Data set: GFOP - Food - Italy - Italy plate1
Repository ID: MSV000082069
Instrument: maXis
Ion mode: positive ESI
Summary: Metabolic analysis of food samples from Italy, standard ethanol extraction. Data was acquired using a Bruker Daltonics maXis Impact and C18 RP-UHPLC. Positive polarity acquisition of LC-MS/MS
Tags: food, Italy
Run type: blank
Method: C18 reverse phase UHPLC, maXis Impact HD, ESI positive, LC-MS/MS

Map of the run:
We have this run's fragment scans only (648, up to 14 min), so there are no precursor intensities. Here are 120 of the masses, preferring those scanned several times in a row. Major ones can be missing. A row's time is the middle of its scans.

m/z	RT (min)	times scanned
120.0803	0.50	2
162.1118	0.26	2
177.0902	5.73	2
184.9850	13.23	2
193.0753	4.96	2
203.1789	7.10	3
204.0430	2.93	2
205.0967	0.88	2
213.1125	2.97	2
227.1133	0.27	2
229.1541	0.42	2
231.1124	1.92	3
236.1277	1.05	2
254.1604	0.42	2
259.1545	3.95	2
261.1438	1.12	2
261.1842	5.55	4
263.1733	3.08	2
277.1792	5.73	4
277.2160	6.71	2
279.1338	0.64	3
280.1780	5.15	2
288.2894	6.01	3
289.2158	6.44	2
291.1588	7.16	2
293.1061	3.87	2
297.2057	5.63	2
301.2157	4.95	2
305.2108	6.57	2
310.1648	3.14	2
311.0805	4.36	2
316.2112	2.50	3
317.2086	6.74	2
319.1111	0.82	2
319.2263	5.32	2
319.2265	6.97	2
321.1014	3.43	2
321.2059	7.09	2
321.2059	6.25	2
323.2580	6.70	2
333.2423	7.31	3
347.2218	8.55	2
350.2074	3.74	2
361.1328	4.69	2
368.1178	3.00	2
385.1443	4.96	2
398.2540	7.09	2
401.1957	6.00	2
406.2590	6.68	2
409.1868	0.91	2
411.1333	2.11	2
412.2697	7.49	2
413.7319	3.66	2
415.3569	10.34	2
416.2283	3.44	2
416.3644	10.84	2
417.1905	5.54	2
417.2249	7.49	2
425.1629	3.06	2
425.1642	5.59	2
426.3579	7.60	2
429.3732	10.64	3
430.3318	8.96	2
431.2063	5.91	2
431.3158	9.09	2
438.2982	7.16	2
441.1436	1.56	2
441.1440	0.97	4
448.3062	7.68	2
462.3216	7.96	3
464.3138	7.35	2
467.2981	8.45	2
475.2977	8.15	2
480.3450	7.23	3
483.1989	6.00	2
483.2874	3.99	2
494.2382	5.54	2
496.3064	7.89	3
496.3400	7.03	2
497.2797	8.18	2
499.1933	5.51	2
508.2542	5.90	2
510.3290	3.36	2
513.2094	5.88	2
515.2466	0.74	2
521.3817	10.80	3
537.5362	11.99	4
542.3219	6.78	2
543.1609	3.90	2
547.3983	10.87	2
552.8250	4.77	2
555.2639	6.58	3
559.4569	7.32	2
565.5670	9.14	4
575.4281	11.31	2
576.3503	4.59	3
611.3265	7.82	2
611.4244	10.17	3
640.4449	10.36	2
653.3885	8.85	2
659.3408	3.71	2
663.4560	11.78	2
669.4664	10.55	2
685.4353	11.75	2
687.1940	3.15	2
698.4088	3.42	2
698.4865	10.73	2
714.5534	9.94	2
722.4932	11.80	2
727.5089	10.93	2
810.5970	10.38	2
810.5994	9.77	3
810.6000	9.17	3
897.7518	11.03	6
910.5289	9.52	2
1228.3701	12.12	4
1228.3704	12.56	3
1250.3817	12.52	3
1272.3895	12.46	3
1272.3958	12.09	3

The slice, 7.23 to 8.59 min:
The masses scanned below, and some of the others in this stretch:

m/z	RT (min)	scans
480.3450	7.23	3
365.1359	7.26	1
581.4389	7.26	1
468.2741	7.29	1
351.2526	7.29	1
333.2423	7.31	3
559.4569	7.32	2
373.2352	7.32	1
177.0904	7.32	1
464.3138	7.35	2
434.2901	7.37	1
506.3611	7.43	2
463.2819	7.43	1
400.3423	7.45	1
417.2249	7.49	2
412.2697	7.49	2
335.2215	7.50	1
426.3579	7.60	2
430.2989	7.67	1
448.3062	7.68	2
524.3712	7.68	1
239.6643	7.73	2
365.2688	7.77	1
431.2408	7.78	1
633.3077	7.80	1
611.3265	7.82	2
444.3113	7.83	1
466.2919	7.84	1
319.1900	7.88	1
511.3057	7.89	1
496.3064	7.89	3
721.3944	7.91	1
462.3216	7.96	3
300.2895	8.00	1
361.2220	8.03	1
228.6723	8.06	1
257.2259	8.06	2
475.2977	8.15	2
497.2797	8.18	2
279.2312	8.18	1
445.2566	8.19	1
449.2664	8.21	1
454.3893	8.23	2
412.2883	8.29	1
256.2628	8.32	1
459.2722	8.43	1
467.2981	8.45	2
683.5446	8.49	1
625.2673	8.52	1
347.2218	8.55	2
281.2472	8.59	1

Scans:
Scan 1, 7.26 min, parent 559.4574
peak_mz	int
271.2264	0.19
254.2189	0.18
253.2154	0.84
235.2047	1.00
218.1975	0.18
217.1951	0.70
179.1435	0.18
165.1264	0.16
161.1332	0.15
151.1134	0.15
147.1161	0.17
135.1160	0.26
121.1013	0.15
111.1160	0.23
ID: Ion formula probably C32H63O7+. Confidence 0.53.
Peaks: 271.2264 C16H31O3+; 253.2154 C16H29O2+; 235.2047 C16H27O+; 217.1951 C16H25+; 179.1435 C12H19O+; 165.1264 C11H17O+; 147.1161 C11H15+; 135.1160 C10H15+; 121.1013 C9H13+; 111.1160 C8H15+
Possible structures for C32H62O7 [M+H]+ (probability): O=C(O)CCCCCCCCC(O)CCCCCCOC(=O)CCCCCCCCC(O)CCCCCCO (0.07); O=C(O)CCCCCCCCC(CCCCCCO)OC(=O)CCCCCCCCC(O)CCCCCCO (0.06); none of these (0.87)

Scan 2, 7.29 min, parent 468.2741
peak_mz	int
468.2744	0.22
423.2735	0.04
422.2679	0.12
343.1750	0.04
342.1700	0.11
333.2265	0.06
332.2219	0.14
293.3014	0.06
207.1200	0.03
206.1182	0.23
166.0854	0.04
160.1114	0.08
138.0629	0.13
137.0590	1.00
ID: Ion C28H38NO5+, likely [M+H]+ of C28H37NO5; structure open. Confidence 0.75.
Peaks: 468.2744 precursor; 422.2679 C27H36NO3+ loss of CH2O2; 342.1700 C20H24NO4+ loss of C8H14O; 332.2219 C20H30NO3+ loss of C8H8O2; 206.1182 C12H16NO2+; 166.0854 C9H12NO2+; 160.1114 C11H14N+; 137.0590 C8H9O2+

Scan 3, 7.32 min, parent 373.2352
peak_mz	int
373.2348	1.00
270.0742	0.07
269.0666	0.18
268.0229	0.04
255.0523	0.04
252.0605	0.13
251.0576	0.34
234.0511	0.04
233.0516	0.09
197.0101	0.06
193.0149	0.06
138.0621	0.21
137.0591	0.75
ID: Likely 10-Gingerol, CCCCCCCCCC(O)CC(=O)CCc1ccc(O)c(OC)c1 or a close isomer (C21H34O4, [M+Na]+).

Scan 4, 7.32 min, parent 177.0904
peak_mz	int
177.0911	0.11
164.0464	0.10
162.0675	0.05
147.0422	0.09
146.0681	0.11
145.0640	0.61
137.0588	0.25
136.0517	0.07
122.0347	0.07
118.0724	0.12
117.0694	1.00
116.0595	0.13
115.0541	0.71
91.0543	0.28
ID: The ion is C11H13O2+. Confidence 1.00.
Peaks: 177.0911 precursor; 145.0640 C10H9O+ loss of CH4O; 137.0588 C8H9O2+ loss of C3H4; 117.0694 C9H9+ loss of C2H4O2; 115.0541 C9H7+ loss of C2H6O2; 91.0543 C7H7+ loss of C4H6O2

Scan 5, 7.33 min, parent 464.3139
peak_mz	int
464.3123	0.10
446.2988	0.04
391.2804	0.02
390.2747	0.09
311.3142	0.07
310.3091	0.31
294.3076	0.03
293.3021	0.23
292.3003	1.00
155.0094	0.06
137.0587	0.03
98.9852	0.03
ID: Ion C23H47NO6P+, likely [M+H]+ of C23H46NO6P; structure open. Confidence 0.99. Class: Glycerophospholipids.
Peaks: 464.3123 precursor; 446.2988 C23H45NO5P+ loss of H2O; 390.2747 C20H41NO4P+ loss of C3H6O2; 310.3091 C20H40NO+ loss of C3H7O5P; 292.3003 C20H38N+ loss of C3H9O6P; 155.0094 C3H8O5P+
Possible structures for C23H46NO6P [M+H]+ (probability): CCCCCC=CCC=CCCCCCCCCNCCOP(=O)(O)OCC(O)CO (in silico) (0.14); none of these (0.86)

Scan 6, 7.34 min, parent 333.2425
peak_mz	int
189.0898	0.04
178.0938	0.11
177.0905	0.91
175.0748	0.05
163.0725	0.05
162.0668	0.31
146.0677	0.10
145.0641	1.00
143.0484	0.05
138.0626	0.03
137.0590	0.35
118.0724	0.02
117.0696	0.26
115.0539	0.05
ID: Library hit: 10-Gingerol; C21H34O4; [M+H-H2O]+; C(CCC)CCCCCC(O)CC(=O)CCc1ccc(O)c(OC)c1. Branching and double-bond position are not determined by this spectrum. Class: Benzenoids / Phenols.
Peaks: 177.0905 C11H13O2+ loss of C10H20O; 162.0668 C10H10O2+•; 145.0641 C10H9O+ loss of C11H24O2; 137.0590 C8H9O2+ loss of C13H24O; 117.0696 C9H9+

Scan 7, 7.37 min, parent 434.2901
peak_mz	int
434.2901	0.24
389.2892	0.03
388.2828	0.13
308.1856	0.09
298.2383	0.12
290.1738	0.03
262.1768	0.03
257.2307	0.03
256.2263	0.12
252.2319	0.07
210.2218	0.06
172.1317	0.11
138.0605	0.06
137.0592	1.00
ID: Losses from the precursor: CH2O2 to 388.2828. Formula candidates: C25H40NO5+, score 0.88. Under C25H40NO5+: assigned ions: 388.2828 C24H38NO3+, 308.1856 C17H26NO4+, 298.2383 C17H32NO3+, 256.2263 C15H30NO2+, 252.2319 C16H30NO+, 210.2218 C14H28N+, 172.1317 C9H18NO2+, 137.0592 C8H9O2+.

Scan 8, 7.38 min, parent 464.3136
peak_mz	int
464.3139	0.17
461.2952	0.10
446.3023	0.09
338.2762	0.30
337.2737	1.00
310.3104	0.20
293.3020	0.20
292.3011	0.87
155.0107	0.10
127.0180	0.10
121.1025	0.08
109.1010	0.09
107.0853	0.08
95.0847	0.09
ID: Ion formula probably C23H47NO6P+.

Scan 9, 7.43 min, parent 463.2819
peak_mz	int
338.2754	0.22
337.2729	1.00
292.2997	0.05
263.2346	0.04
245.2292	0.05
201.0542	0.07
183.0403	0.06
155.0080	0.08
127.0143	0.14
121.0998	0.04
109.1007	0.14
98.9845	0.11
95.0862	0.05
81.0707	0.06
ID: Tentatively CCCCCC=CCC=CCCCCCCCC(=O)OCC(O)COP(=O)(O)OCC or a related isomer (C23H43O7P, [M+H]+). Confidence 0.52. Class: Glycerophospholipids.
Peaks: 337.2729 C21H37O3+ loss of C2H7O4P; 201.0542 C12H9O3+; 183.0403 C5H12O5P+; 127.0143 C2H8O4P+; 121.0998 C9H13+; 109.1007 C8H13+; 98.9845 H4O4P+; 95.0862 C7H11+; 81.0707 C6H9+
Possible structures for C23H43O7P [M+H]+ (probability): CCCCCC=CCC=CCCCCCCCC(=O)OCC(O)COP(=O)(O)OCC (0.41); CCCCCC=CCC=CCCCCCCCC(=O)OC(CO)COP(=O)(O)OCC (in silico) (0.05); none of these (0.54)

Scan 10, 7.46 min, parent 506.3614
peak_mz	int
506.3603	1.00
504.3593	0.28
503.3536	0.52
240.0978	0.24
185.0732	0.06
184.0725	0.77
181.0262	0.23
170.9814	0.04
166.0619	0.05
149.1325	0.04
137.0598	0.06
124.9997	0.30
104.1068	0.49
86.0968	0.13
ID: Tentatively the lipid LPC O-18:2 (C26H52NO6P, [M+H]+). Confidence 0.52.
Peaks: 506.3603 precursor; 240.0978 C8H19NO5P+; 184.0725 C5H15NO4P+; 181.0262 C5H10O5P+; 166.0619 C5H13NO3P+; 149.1325 C11H17+; 137.0598 C8H9O2+; 124.9997 C2H6O4P+; 104.1068 C5H14NO+; 86.0968 C5H12N+

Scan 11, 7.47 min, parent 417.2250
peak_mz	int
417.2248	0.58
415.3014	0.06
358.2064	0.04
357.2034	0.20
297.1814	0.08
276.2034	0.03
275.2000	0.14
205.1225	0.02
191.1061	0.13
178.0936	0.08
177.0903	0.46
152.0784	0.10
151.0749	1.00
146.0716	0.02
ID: Likely CCCCCC(CC(CCc1ccc(OC)c(OC)c1)OC(C)=O)OC(C)=O or a close isomer (C22H34O6, [M+Na]+). Confidence 0.73. Class: Fatty Acyls.
Peaks: 417.2248 precursor; 357.2034 C20H30NaO4+ loss of C2H4O2; 297.1814 C18H26NaO2+ loss of C4H8O4; 275.2000 C18H27O2+ loss of C4H7NaO4; 191.1061 C12H15O2+; 177.0903 C11H13O2+; 151.0749 C9H11O2+

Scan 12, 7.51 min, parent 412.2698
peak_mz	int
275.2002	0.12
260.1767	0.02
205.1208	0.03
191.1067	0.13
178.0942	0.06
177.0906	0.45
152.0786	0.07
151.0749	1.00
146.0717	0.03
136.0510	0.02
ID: Elutes with scan 11, and the two masses fit one molecule, C22H34O6, as [M+Na]+ there and [M+NH4]+ here. Likely CCCCCC(CC(CCc1ccc(OC)c(OC)c1)OC(C)=O)OC(C)=O or a close isomer (C22H34O6, [M+NH4]+). Confidence 0.76. Class: Fatty Acyls.
Peaks: 275.2002 C18H27O2+ loss of C4H11NO4; 191.1067 C12H15O2+; 177.0906 C11H13O2+; 151.0749 C9H11O2+

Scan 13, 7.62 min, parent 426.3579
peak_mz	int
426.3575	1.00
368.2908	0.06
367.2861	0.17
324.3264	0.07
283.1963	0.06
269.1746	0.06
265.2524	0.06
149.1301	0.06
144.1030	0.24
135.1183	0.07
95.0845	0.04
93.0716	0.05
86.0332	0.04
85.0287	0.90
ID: The ion is C25H48NO4+. Confidence 1.00. Class: Fatty Acyls.
Peaks: 426.3575 precursor; 324.3264 C21H42NO+ loss of C4H6O3; 269.1746 C15H25O4+ loss of C10H23N; 265.2524 C18H33O+ loss of C7H15NO3; 95.0845 C7H11+; 85.0287 C4H5O2+

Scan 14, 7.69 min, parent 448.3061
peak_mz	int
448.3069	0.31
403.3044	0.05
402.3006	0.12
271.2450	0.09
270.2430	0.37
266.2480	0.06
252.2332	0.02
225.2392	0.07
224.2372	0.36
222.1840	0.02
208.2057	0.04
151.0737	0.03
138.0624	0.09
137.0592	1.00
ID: The ion is C26H42NO5+. Confidence 0.94.
Peaks: 448.3069 precursor; 402.3006 C25H40NO3+ loss of CH2O2; 270.2430 C16H32NO2+ loss of C10H10O3; 266.2480 C17H32NO+ loss of C9H10O4; 224.2372 C15H30N+; 137.0592 C8H9O2+

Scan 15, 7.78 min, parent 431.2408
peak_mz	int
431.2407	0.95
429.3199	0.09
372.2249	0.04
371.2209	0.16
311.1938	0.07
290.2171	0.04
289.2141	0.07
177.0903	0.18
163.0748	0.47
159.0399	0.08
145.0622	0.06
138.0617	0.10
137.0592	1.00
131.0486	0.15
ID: Likely CCCCCCCC(CC(CCc1ccc(O)c(OC)c1)OC(C)=O)OC(C)=O or a close isomer (C23H36O6, [M+Na]+). Confidence 0.71. Class: Fatty Acyls.
Peaks: 431.2407 precursor; 371.2209 C23H31O4+; 177.0903 C11H13O2+; 163.0748 C10H11O2+; 145.0622 C8H10NaO+; 137.0592 C8H9O2+; 131.0486 C9H7O+

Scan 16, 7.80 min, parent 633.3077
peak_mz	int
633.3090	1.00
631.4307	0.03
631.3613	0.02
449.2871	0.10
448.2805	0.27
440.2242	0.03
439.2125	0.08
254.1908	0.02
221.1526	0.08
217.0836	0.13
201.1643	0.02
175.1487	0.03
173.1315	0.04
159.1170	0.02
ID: Fragments with one fitting formula: 173.1315 C13H17+, 159.1170 C12H15+.

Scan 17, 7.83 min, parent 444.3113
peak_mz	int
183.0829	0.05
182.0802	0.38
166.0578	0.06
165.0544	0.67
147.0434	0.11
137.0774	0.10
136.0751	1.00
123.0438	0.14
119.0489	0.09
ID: Lipid FA 18:2 amide of tyrosine (C27H41NO4, [M+H]+), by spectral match. The chain is known only by its carbons and double bonds. Belongs to N-acyl amide.
Peaks: 182.0802 C9H12NO3+; 165.0544 C9H9O3+; 147.0434 C9H7O2+; 136.0751 C8H10NO+; 123.0438 C7H7O2+; 119.0489 C8H7O+

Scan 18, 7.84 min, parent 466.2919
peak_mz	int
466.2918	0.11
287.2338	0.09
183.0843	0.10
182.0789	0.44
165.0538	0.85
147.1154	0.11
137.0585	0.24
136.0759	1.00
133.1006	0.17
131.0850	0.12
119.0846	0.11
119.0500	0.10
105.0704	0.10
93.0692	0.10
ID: Comes out with scan 17, and the two masses fit one molecule, C27H41NO4, as [M+H]+ there and [M+Na]+ here. Without that clue: Probably FA 20:5 amide of tyrosine, C29H39NO4, as [M+H]+. Confidence 0.73.
Peaks: 466.2918 precursor; 165.0538 C9H9O3+; 147.1154 C11H15+; 137.0585 C8H9O2+; 136.0759 C8H10NO+; 133.1006 C10H13+; 131.0850 C10H11+; 119.0846 C9H11+; 105.0704 C8H9+; 93.0692 C7H9+

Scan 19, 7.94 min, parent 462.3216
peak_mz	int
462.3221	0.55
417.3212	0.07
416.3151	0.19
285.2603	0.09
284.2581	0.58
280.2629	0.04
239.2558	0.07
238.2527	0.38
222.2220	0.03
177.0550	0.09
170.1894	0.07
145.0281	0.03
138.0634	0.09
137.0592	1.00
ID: The ion is C27H44NO5+. Confidence 0.96.
Peaks: 462.3221 precursor; 416.3151 C26H42NO3+ loss of CH2O2; 284.2581 C17H34NO2+ loss of C10H10O3; 280.2629 C18H34NO+ loss of C9H10O4; 238.2527 C16H32N+; 177.0550 C10H9O3+; 170.1894 C11H24N+; 137.0592 C8H9O2+

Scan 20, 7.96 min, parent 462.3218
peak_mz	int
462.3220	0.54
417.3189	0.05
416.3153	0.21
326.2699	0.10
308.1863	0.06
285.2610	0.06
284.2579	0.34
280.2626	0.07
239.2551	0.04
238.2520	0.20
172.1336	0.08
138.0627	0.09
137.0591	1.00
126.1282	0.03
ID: Ion C27H44NO5+, likely [M+H]+ of C27H43NO5; structure open. Confidence 0.83.
Peaks: 462.3220 precursor; 416.3153 C26H42NO3+ loss of CH2O2; 326.2699 C19H36NO3+ loss of C8H8O2; 308.1863 C17H26NO4+ loss of C10H18O; 284.2579 C17H34NO2+ loss of C10H10O3; 280.2626 C18H34NO+ loss of C9H10O4; 238.2520 C16H32N+; 172.1336 C9H18NO2+; 137.0591 C8H9O2+

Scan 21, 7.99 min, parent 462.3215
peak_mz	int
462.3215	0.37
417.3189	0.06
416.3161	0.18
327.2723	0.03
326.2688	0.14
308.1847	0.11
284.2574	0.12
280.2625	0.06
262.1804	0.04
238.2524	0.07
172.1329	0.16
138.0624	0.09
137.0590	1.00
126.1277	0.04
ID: Ion C27H44NO5+, likely [M+H]+ of C27H43NO5; structure open. Confidence 0.83.
Peaks: 462.3215 precursor; 416.3161 C26H42NO3+ loss of CH2O2; 326.2688 C19H36NO3+ loss of C8H8O2; 308.1847 C17H26NO4+ loss of C10H18O; 284.2574 C17H34NO2+ loss of C10H10O3; 280.2625 C18H34NO+ loss of C9H10O4; 238.2524 C16H32N+; 172.1329 C9H18NO2+; 137.0590 C8H9O2+; 126.1277 C8H16N+

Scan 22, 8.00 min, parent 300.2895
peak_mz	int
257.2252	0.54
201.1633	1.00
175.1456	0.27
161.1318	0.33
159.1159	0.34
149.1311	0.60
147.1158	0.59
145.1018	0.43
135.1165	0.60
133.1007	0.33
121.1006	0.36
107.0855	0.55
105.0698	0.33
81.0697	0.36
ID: Ion formula probably C18H38NO2+. Confidence 0.54.
Peaks: 161.1318 C12H17+; 149.1311 C11H17+; 147.1158 C11H15+; 135.1165 C10H15+; 133.1007 C10H13+; 121.1006 C9H13+; 107.0855 C8H11+; 105.0698 C8H9+; 81.0697 C6H9+

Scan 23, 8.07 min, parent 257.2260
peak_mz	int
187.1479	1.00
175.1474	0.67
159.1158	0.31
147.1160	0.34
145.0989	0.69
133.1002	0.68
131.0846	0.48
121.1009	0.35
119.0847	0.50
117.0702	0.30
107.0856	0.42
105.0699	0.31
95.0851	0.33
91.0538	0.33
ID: The ion is C19H29+. Confidence 0.99.
Peaks: 187.1479 C14H19+ loss of C5H10; 175.1474 C13H19+ loss of C6H10; 159.1158 C12H15+ loss of C7H14; 147.1160 C11H15+ loss of C8H14; 133.1002 C10H13+ loss of C9H16; 131.0846 C10H11+ loss of C9H18; 121.1009 C9H13+ loss of C10H16; 119.0847 C9H11+ loss of C10H18; 117.0702 C9H9+ loss of C10H20; 107.0856 C8H11+ loss of C11H18; 105.0699 C8H9+ loss of C11H20; 95.0851 C7H11+ loss of C12H18; 91.0538 C7H7+ loss of C12H22

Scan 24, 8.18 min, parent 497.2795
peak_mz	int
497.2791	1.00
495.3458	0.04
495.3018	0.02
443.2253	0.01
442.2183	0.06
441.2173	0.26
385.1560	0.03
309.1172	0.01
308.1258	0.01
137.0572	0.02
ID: [M+Na]+ of C28H43O4P; best candidate, uncertain: bis(2,4-ditert-butylphenyl) hydrogen phosphate, CC(C)(C)c1ccc(OP(=O)(O)Oc2ccc(C(C)(C)C)cc2C(C)(C)C)c(C(C)(C)C)c1. Confidence 0.54. Class: Organic phosphoric acids and derivatives. Another ion of the same compound would help confirm this.
Peaks: 497.2791 precursor; 441.2173 C24H35NaO4P+ loss of C4H8

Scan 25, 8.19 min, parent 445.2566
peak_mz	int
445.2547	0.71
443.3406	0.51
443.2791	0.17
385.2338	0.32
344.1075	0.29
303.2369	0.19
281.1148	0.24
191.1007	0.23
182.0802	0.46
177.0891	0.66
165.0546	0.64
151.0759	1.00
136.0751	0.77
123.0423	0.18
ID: Losses from the precursor: C2H4O2 to 385.2338. Fragments with one fitting formula: 151.0759 C9H11O2+.

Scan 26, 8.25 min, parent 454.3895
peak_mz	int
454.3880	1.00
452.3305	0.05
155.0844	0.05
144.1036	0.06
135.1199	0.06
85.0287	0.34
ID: Ion formula probably C27H52NO4+. Confidence 0.89. Class: Fatty Acyls.
Peaks: 454.3880 precursor; 155.0844 C12H11+; 85.0287 C4H5O2+

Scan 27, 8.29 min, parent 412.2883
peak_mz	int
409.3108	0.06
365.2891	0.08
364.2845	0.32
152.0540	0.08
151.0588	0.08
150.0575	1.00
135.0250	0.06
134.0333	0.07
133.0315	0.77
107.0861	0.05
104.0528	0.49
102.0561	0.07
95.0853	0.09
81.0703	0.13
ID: Tentatively the lipid FA 18:2 amide of methionine (C23H41NO3S, [M+H]+). Confidence 0.60.
Peaks: 364.2845 C22H38NO3+ loss of CH4S; 150.0575 C5H12NO2S+; 135.0250 C8H7S+; 133.0315 C5H9O2S+; 107.0861 C8H11+; 104.0528 C4H10NS+; 95.0853 C7H11+; 81.0703 C6H9+

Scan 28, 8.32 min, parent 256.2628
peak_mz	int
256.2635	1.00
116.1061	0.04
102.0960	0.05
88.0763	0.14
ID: Likely Palmitamide, CCCCCCCCCCCCCCCC(N)=O or a close isomer (C16H33NO, [M+H]+). Confidence 0.77. Class: Fatty Acyls.
Peaks: 256.2635 precursor; 116.1061 C6H14NO+ loss of C10H20; 88.0763 C4H10NO+ loss of C12H24

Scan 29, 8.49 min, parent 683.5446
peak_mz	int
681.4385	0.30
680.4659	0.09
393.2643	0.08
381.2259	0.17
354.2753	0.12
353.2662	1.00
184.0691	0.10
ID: The ion is C38H76NaO8+. A better scan would help confirm this. Confidence 0.90.

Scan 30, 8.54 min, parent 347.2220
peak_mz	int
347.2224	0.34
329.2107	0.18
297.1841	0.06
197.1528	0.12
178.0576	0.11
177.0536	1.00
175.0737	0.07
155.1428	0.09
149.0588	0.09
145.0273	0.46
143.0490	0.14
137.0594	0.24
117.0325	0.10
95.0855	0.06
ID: [M+H]+ of C21H30O4, probably CCCCCCCCCC(=O)C=C(O)C=Cc1ccc(O)c(OC)c1. Confidence 0.74.
Peaks: 347.2224 precursor; 329.2107 C21H29O3+ loss of H2O; 297.1841 C20H25O2+; 197.1528 C12H21O2+ (*C(O)=CC(=O)CCCCCCCCC); 177.0536 C10H9O3+ loss of C11H22O; 175.0737 C11H11O2+ loss of C10H20O2; 155.1428 C10H19O+ (*C(=O)CCCCCCCCC); 149.0588 C9H9O2+ (*C=Cc1ccc(O)c(OC)c1); 145.0273 C9H5O2+; 143.0490 C10H7O+; 137.0594 C8H9O2+; 117.0325 C8H5O+; 95.0855 C7H11+
Possible structures for C21H30O4 [M+H]+ (probability): CCCCCCCCCC(=O)C=C(O)C=Cc1ccc(O)c(OC)c1 (0.74); none of these (0.26)

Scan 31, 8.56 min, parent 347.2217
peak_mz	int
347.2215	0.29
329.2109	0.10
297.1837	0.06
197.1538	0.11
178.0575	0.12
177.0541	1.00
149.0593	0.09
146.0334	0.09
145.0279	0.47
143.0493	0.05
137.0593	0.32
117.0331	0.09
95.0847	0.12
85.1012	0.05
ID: [M+H]+ of C21H30O4, probably CCCCCCCCCC(=O)C=C(O)C=Cc1ccc(O)c(OC)c1. Confidence 0.75.
Peaks: 347.2215 precursor; 329.2109 C21H29O3+ loss of H2O; 297.1837 C20H25O2+; 197.1538 C12H21O2+ (*C(O)=CC(=O)CCCCCCCCC); 177.0541 C10H9O3+ loss of C11H22O; 149.0593 C9H9O2+ (*C=Cc1ccc(O)c(OC)c1); 145.0279 C9H5O2+; 143.0493 C10H7O+; 137.0593 C8H9O2+; 117.0331 C8H5O+; 95.0847 C7H11+; 85.1012 C6H13+ (*CCCCCC)
Possible structures for C21H30O4 [M+H]+ (probability): CCCCCCCCCC(=O)C=C(O)C=Cc1ccc(O)c(OC)c1 (0.75); none of these (0.25)

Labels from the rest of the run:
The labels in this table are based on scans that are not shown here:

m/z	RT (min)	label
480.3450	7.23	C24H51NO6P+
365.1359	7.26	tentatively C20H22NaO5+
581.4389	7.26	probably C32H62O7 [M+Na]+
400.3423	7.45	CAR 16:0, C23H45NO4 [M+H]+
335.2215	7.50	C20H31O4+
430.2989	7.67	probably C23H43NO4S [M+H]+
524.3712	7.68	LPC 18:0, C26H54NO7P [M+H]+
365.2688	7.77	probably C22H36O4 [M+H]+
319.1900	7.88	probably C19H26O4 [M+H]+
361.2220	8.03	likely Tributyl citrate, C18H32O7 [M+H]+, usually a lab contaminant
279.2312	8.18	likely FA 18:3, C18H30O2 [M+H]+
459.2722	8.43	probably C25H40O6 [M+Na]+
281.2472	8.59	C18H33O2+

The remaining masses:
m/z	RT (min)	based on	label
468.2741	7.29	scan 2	probably C28H37NO5 [M+H]+
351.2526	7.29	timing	probably [M+H]+ of the molecule that gives 373.2352 (likely 10-Gingerol or an isomer)
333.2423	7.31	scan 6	putatively 10-Gingerol or an isomer, C21H34O4 [M+H-H2O]+
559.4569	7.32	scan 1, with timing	probably [M+H]+ of the molecule that gives 581.4389 (C32H62O7)
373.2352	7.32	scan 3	likely 10-Gingerol or an isomer, C21H34O4 [M+Na]+
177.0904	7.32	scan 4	C11H13O2+
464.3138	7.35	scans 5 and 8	probably C23H46NO6P [M+H]+
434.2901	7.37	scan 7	unassigned
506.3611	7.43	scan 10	tentatively LPC O-18:2, C26H52NO6P [M+H]+
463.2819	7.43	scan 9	tentatively CCCCCC=CCC=CCCCCCCCC(=O)OCC(O)COP(=O)(O)OCC or an isomer, C23H43O7P [M+H]+
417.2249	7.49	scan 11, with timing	probably [M+Na]+ of the molecule that gives 412.2697 (likely CCCCCC(CC(CCc1ccc(OC)c(OC)c1)OC(C)=O)OC(C)=O or an isomer)
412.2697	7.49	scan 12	likely CCCCCC(CC(CCc1ccc(OC)c(OC)c1)OC(C)=O)OC(C)=O or an isomer, C22H34O6 [M+NH4]+
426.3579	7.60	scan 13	C25H48NO4+
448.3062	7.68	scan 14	C26H42NO5+
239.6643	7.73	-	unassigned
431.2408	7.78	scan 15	likely CCCCCCCC(CC(CCc1ccc(O)c(OC)c1)OC(C)=O)OC(C)=O or an isomer, C23H36O6 [M+Na]+
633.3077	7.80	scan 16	unassigned
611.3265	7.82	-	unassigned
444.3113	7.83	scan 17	putatively FA 18:2 amide of tyrosine, C27H41NO4 [M+H]+
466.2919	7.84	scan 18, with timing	likely FA 20:5 amide of tyrosine, C29H39NO4 [M+H]+, though it may just be [M+Na]+ of the molecule that gives 444.3113 (putatively FA 18:2 amide of tyrosine)
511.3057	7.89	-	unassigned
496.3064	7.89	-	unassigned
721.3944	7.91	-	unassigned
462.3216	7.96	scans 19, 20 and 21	probably C27H43NO5 [M+H]+
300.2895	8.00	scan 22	tentatively C18H38NO2+
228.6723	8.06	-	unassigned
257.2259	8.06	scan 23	C19H29+
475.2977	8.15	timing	probably [M+H]+ of the molecule that gives 497.2797 (C28H43O4P), usually a lab contaminant
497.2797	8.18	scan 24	tentatively bis(2,4-ditert-butylphenyl) hydrogen phosphate, C28H43O4P [M+Na]+, usually a lab contaminant
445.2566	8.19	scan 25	unassigned
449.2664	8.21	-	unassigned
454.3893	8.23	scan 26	tentatively C27H52NO4+
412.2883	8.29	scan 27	tentatively FA 18:2 amide of methionine, C23H41NO3S [M+H]+
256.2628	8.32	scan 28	likely Palmitamide or an isomer, C16H33NO [M+H]+, usually a lab contaminant
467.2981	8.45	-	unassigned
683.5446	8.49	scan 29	probably C38H76NaO8+
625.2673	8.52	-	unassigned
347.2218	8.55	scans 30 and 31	likely CCCCCCCCCC(=O)C=C(O)C=Cc1ccc(O)c(OC)c1, C21H30O4 [M+H]+

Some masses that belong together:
- At 7.26 min, 2 masses probably come from one molecule, C32H62O7: 581.4389 [M+Na]+ and 559.4569 [M+H]+.
- At 7.32 min, 2 masses probably come from one molecule, likely 10-Gingerol or an isomer (C21H34O4): 373.2352 [M+Na]+ and 351.2526 [M+H]+.
- At 7.49 min, 2 masses probably come from one molecule, likely CCCCCC(CC(CCc1ccc(OC)c(OC)c1)OC(C)=O)OC(C)=O or an isomer (C22H34O6): 412.2697 [M+NH4]+ and 417.2249 [M+Na]+.
- At 8.18 min, 2 masses probably come from one molecule, tentatively bis(2,4-ditert-butylphenyl) hydrogen phosphate (C28H43O4P), usually a lab contaminant: 497.2797 [M+Na]+ and 475.2977 [M+H]+.